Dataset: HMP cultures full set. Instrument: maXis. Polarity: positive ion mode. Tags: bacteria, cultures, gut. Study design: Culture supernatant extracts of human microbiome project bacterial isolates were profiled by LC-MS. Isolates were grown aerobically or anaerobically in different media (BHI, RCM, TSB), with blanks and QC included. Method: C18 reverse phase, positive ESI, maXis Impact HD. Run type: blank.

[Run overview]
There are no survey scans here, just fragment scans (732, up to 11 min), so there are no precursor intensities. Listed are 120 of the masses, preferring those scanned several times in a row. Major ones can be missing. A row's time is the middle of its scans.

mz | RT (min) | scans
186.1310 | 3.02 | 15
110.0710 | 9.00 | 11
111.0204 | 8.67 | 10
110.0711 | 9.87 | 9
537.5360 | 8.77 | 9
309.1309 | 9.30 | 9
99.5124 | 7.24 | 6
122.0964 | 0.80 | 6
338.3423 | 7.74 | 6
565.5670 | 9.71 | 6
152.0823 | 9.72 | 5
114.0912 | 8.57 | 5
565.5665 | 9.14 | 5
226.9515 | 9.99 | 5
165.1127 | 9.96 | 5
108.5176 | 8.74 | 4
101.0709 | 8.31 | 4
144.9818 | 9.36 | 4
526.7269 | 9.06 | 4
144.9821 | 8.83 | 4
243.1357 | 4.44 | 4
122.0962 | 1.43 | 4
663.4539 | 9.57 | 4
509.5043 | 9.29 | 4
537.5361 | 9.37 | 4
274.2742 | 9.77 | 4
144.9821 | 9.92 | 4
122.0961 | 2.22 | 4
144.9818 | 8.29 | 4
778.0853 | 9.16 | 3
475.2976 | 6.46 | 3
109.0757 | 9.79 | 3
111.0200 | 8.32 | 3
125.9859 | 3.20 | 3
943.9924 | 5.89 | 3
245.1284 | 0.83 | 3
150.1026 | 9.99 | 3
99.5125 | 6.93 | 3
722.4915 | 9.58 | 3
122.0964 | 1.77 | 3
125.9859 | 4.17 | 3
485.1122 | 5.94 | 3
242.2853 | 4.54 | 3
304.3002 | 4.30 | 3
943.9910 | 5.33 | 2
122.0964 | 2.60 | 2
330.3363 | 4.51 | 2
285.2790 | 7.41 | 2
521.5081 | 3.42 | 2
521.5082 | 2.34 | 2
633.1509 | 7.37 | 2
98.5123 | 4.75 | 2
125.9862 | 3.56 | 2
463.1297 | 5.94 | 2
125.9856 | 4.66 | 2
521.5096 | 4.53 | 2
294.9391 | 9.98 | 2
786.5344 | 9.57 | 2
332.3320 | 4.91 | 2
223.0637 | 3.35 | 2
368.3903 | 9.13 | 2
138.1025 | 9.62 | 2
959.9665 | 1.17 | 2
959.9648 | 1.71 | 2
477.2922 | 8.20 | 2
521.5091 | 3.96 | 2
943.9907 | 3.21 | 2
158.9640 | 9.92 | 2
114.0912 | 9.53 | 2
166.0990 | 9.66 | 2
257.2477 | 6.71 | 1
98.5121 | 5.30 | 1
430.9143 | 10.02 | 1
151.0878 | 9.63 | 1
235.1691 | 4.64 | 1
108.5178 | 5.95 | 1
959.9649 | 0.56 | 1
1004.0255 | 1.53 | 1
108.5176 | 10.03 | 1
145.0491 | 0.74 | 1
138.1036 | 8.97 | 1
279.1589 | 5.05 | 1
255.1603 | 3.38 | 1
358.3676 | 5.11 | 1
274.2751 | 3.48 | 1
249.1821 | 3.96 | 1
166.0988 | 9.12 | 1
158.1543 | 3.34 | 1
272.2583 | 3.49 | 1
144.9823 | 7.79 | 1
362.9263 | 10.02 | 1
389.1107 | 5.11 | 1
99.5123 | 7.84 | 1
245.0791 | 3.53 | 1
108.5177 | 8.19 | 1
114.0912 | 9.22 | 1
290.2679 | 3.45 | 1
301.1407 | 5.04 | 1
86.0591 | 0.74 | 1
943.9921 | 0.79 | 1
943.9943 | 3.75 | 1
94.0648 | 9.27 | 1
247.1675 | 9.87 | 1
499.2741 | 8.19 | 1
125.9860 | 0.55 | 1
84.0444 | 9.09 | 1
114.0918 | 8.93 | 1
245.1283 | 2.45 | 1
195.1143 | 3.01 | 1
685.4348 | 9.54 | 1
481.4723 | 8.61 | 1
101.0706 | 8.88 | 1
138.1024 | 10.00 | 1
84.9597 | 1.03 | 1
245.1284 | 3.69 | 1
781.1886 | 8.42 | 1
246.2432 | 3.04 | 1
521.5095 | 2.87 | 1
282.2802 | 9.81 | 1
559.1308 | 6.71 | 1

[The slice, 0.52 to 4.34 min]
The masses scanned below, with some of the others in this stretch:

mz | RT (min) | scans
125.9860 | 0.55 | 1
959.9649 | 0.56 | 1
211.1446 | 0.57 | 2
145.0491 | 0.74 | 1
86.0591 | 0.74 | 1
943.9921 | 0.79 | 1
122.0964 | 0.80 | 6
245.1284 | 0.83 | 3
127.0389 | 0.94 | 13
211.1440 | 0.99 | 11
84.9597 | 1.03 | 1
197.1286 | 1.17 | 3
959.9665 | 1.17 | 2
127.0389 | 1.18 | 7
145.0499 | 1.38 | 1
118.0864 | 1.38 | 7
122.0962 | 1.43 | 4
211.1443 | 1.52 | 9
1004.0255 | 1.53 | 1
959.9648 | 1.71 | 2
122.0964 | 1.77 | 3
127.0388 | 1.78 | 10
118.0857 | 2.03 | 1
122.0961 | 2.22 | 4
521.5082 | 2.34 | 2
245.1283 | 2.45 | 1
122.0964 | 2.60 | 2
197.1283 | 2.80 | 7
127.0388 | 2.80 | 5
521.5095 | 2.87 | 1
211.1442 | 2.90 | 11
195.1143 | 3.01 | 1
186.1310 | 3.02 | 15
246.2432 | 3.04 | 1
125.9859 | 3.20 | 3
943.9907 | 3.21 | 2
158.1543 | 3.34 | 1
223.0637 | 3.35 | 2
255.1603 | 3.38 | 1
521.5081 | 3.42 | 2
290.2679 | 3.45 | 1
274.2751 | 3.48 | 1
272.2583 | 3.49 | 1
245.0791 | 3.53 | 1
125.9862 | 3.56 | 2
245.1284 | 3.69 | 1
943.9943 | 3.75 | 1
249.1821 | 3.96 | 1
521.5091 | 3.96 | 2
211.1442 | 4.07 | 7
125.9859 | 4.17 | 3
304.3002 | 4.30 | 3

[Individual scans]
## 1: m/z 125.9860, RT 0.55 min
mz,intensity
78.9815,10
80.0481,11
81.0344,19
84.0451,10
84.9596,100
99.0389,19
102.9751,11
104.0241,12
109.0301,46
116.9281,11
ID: Not annotated.

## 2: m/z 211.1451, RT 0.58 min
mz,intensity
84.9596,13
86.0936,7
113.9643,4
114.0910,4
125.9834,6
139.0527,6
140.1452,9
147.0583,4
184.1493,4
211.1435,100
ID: Ion formula probably C11H19N2O2+.

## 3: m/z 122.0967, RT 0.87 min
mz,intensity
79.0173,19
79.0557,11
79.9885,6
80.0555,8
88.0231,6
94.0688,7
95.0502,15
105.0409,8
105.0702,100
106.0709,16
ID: Composition C8H12N+; not identified further. A better scan would help confirm this. (p = 0.93).
Peaks:
105.0702 C8H9+ loss of NH3

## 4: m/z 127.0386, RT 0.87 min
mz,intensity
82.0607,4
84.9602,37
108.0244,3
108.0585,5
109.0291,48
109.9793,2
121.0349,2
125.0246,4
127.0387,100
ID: Composition C6H7O3+; not identified further. (p = 0.92).
Peaks:
127.0387 C6H7O3+ precursor
109.0291 C6H5O2+ loss of H2O

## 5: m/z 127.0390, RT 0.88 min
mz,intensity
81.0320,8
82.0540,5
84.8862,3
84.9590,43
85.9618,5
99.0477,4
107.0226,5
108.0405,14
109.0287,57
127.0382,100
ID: Composition C6H7O3+; not identified further. (p = 0.92).
Peaks:
127.0382 C6H7O3+ precursor
109.0287 C6H5O2+ loss of H2O
81.0320 C5H5O+ loss of CH2O2

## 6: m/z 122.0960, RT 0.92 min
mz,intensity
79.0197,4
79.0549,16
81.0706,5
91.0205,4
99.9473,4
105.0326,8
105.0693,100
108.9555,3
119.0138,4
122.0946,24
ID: Composition C8H12N+; not identified further. (p = 1.00). Class: Benzene and substituted derivatives.
Peaks:
105.0693 C8H9+ loss of NH3
81.0706 C6H9+ loss of C2H3N
79.0549 C6H7+ loss of C2H5N

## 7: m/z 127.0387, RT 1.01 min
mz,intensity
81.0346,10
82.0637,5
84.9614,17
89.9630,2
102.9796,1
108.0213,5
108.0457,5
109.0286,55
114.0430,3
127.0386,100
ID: Composition C6H7O3+; not identified further. (p = 0.92).
Peaks:
127.0386 C6H7O3+ precursor
109.0286 C6H5O2+ loss of H2O

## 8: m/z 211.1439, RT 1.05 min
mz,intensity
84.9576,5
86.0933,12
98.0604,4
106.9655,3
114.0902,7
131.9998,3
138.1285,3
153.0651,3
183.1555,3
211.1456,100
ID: Small ions: 138.1285 C9H16N+, 98.0604 C5H8NO+.

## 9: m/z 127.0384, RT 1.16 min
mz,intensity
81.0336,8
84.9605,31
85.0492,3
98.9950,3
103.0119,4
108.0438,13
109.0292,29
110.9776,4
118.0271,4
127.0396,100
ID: Composition C6H7O3+; not identified further.

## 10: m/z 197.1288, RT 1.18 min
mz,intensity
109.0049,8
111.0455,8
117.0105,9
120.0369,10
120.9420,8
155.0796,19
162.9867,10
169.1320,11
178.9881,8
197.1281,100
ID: Ion formula probably C10H17N2O2+.

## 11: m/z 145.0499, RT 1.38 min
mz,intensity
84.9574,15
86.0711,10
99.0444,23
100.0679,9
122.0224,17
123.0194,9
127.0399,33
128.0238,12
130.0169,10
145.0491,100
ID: Ion formula probably C6H9O4+.

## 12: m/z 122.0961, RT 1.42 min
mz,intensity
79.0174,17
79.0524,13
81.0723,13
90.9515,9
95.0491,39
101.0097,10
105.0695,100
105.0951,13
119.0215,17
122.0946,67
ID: Neutral losses: NH3 to 105.0695. Small ions: 105.0695 C8H9+.

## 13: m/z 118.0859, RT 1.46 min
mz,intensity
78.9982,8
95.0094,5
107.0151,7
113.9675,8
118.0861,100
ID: Ion formula probably C5H12NO2+.

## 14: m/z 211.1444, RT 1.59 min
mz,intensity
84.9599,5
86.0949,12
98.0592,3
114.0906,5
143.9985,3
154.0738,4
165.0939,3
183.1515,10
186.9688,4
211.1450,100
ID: Tentatively Cyclo(proline-leucine), CC(C)CC1NC(=O)C2CCCN2C1=O or a related isomer (C11H18N2O2, [M+H]+).

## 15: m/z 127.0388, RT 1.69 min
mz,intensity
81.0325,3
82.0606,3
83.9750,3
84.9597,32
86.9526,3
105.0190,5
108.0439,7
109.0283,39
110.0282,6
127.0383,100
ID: Composition C6H7O3+; not identified further.

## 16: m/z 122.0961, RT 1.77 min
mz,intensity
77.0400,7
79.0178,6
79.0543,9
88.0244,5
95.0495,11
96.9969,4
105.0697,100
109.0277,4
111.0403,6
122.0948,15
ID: Composition C8H12N+; not identified further. (p = 0.97). Class: Benzene and substituted derivatives. A better scan would help confirm this.
Peaks:
122.0948 C8H12N+ precursor
105.0697 C8H9+ loss of NH3
79.0543 C6H7+ loss of C2H5N

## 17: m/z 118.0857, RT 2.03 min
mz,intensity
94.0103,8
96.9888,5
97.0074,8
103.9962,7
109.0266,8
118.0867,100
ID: Ion formula probably C5H12NO2+. A better scan would help confirm this.

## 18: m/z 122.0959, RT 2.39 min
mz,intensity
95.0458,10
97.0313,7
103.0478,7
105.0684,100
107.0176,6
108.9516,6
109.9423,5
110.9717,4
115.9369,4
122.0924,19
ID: Ion formula probably C8H12N+. A better scan would help confirm this. (p = 0.87).
Peaks:
105.0684 C8H9+ loss of NH3

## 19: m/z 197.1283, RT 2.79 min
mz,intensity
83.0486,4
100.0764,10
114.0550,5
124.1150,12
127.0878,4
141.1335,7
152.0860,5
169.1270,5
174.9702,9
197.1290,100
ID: Ion formula probably C10H17N2O2+.

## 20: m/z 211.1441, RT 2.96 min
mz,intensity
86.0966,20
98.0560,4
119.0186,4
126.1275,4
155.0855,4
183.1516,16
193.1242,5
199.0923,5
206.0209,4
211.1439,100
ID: Ion formula probably C11H19N2O2+.

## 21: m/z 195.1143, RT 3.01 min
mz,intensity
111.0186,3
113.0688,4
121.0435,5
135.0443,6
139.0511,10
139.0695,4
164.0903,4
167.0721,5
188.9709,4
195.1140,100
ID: Ion formula probably C8H20O3P+. This spectrum alone may not be enough to confirm it.

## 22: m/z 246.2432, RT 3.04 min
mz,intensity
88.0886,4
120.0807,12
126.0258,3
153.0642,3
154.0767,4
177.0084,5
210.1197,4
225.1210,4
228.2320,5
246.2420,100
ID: Ion formula probably C14H32NO2+.

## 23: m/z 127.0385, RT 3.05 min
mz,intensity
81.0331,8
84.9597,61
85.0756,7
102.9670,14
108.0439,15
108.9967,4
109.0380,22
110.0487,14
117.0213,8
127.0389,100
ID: Ion formula probably C6H7O3+. A better scan would help confirm this.

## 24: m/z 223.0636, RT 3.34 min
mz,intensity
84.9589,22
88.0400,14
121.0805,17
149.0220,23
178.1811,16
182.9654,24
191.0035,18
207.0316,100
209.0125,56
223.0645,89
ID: Reads as siloxane background ion. A better scan would help confirm this. (p = 0.93)

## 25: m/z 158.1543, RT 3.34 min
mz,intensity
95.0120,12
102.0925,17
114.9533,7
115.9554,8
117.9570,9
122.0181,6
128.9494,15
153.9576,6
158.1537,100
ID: Ion formula probably C9H20NO+.

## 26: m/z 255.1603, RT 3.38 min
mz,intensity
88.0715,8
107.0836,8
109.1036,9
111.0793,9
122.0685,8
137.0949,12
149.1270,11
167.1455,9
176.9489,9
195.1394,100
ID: Composition C14H23O4+; not identified further. A better scan would help confirm this.

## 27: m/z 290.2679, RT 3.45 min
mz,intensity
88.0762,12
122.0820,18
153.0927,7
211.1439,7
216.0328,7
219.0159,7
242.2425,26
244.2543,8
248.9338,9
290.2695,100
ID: Ion formula probably C16H36NO3+. A better scan would help confirm this.

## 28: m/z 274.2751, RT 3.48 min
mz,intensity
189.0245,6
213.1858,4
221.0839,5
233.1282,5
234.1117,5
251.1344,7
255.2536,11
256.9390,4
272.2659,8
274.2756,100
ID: Ion formula probably C16H36NO2+.

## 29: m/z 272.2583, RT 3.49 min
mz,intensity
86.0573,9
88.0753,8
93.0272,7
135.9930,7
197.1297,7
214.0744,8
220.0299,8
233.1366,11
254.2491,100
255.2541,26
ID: Composition C16H34NO2+; not identified further. A better scan would help confirm this. (p = 0.96).
Peaks:
254.2491 C16H32NO+ loss of H2O
88.0753 C4H10NO+

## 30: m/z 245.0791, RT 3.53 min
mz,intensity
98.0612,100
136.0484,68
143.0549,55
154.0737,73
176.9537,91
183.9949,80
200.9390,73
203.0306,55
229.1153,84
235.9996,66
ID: Ion formula probably C12H14NaO4+. A better scan would help confirm this.

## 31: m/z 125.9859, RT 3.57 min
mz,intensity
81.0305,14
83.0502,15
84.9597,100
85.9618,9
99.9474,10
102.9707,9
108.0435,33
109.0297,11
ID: Reads as calcium adduct ion (CaC3H4NO2+). (p = 0.65)

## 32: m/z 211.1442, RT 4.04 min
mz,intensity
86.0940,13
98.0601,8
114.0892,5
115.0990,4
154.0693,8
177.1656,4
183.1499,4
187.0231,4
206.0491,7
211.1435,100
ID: Composition C11H19N2O2+; not identified further.

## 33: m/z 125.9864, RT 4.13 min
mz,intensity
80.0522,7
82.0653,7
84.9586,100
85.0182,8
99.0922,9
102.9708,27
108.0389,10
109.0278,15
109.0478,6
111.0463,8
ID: Reads as calcium adduct ion (CaC3H4NO2+). (p = 0.65)

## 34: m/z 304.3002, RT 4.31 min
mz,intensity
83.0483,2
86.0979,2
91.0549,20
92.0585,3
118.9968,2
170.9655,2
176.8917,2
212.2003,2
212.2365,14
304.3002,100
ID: Composition C21H38N+; not identified further. (p = 0.94). Class: Benzene and substituted derivatives. A better scan would help confirm this.
Peaks:
304.3002 C21H38N+ precursor
212.2365 C14H30N+ loss of C7H8
91.0549 C7H7+

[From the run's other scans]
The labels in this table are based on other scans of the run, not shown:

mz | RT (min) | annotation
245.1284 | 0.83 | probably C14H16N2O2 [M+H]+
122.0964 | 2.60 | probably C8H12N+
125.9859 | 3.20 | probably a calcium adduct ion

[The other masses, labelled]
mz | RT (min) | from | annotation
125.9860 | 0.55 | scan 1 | not assigned
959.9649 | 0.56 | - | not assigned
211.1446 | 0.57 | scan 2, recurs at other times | tentatively C11H19N2O2+ (perhaps background, or a peak's tail)
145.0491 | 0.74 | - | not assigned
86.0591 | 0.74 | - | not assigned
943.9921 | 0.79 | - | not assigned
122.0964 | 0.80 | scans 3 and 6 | probably C8H12N+
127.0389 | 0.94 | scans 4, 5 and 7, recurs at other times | C6H7O3+ (perhaps background, or a peak's tail)
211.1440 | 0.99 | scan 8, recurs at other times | not assigned (perhaps background, or a peak's tail)
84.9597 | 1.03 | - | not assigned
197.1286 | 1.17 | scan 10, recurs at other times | tentatively C10H17N2O2+ (perhaps background, or a peak's tail)
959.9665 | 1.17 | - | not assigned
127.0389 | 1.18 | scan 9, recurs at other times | probably C6H7O3+ (perhaps background, or a peak's tail)
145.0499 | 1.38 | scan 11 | tentatively C6H9O4+
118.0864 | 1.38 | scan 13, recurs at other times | tentatively C5H12NO2+ (perhaps background, or a peak's tail)
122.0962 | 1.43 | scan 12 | not assigned
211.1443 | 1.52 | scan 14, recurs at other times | tentatively Cyclo(proline-leucine) or an isomer, C11H18N2O2 [M+H]+ (perhaps background, or a peak's tail)
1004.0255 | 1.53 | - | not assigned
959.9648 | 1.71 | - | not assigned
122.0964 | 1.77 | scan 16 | probably C8H12N+
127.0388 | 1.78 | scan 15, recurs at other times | probably C6H7O3+ (perhaps background, or a peak's tail)
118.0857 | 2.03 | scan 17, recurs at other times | tentatively C5H12NO2+ (perhaps background, or a peak's tail)
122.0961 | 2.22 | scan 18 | tentatively C8H12N+
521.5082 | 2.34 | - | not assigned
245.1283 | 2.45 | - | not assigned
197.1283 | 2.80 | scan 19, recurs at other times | tentatively C10H17N2O2+ (perhaps background, or a peak's tail)
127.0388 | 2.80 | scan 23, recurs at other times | tentatively C6H7O3+ (perhaps background, or a peak's tail)
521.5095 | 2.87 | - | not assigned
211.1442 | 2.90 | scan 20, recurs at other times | tentatively C11H19N2O2+ (perhaps background, or a peak's tail)
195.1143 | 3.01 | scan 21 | tentatively C8H20O3P+
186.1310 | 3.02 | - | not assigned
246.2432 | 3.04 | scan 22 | tentatively C14H32NO2+
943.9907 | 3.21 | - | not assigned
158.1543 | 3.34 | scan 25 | tentatively C9H20NO+
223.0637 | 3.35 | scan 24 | probably a siloxane background ion
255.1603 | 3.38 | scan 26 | probably C14H23O4+
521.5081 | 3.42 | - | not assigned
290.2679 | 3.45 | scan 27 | tentatively C16H36NO3+
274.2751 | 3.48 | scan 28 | tentatively C16H36NO2+
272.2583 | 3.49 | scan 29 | probably C16H34NO2+
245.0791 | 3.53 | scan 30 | tentatively C12H14NaO4+
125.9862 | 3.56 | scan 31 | probably a calcium adduct ion
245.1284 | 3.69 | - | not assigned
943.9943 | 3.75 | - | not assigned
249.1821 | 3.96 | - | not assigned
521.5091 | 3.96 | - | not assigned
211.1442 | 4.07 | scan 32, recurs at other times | probably C11H19N2O2+ (perhaps background, or a peak's tail)
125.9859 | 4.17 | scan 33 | probably a calcium adduct ion
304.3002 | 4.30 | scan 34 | probably C21H38N+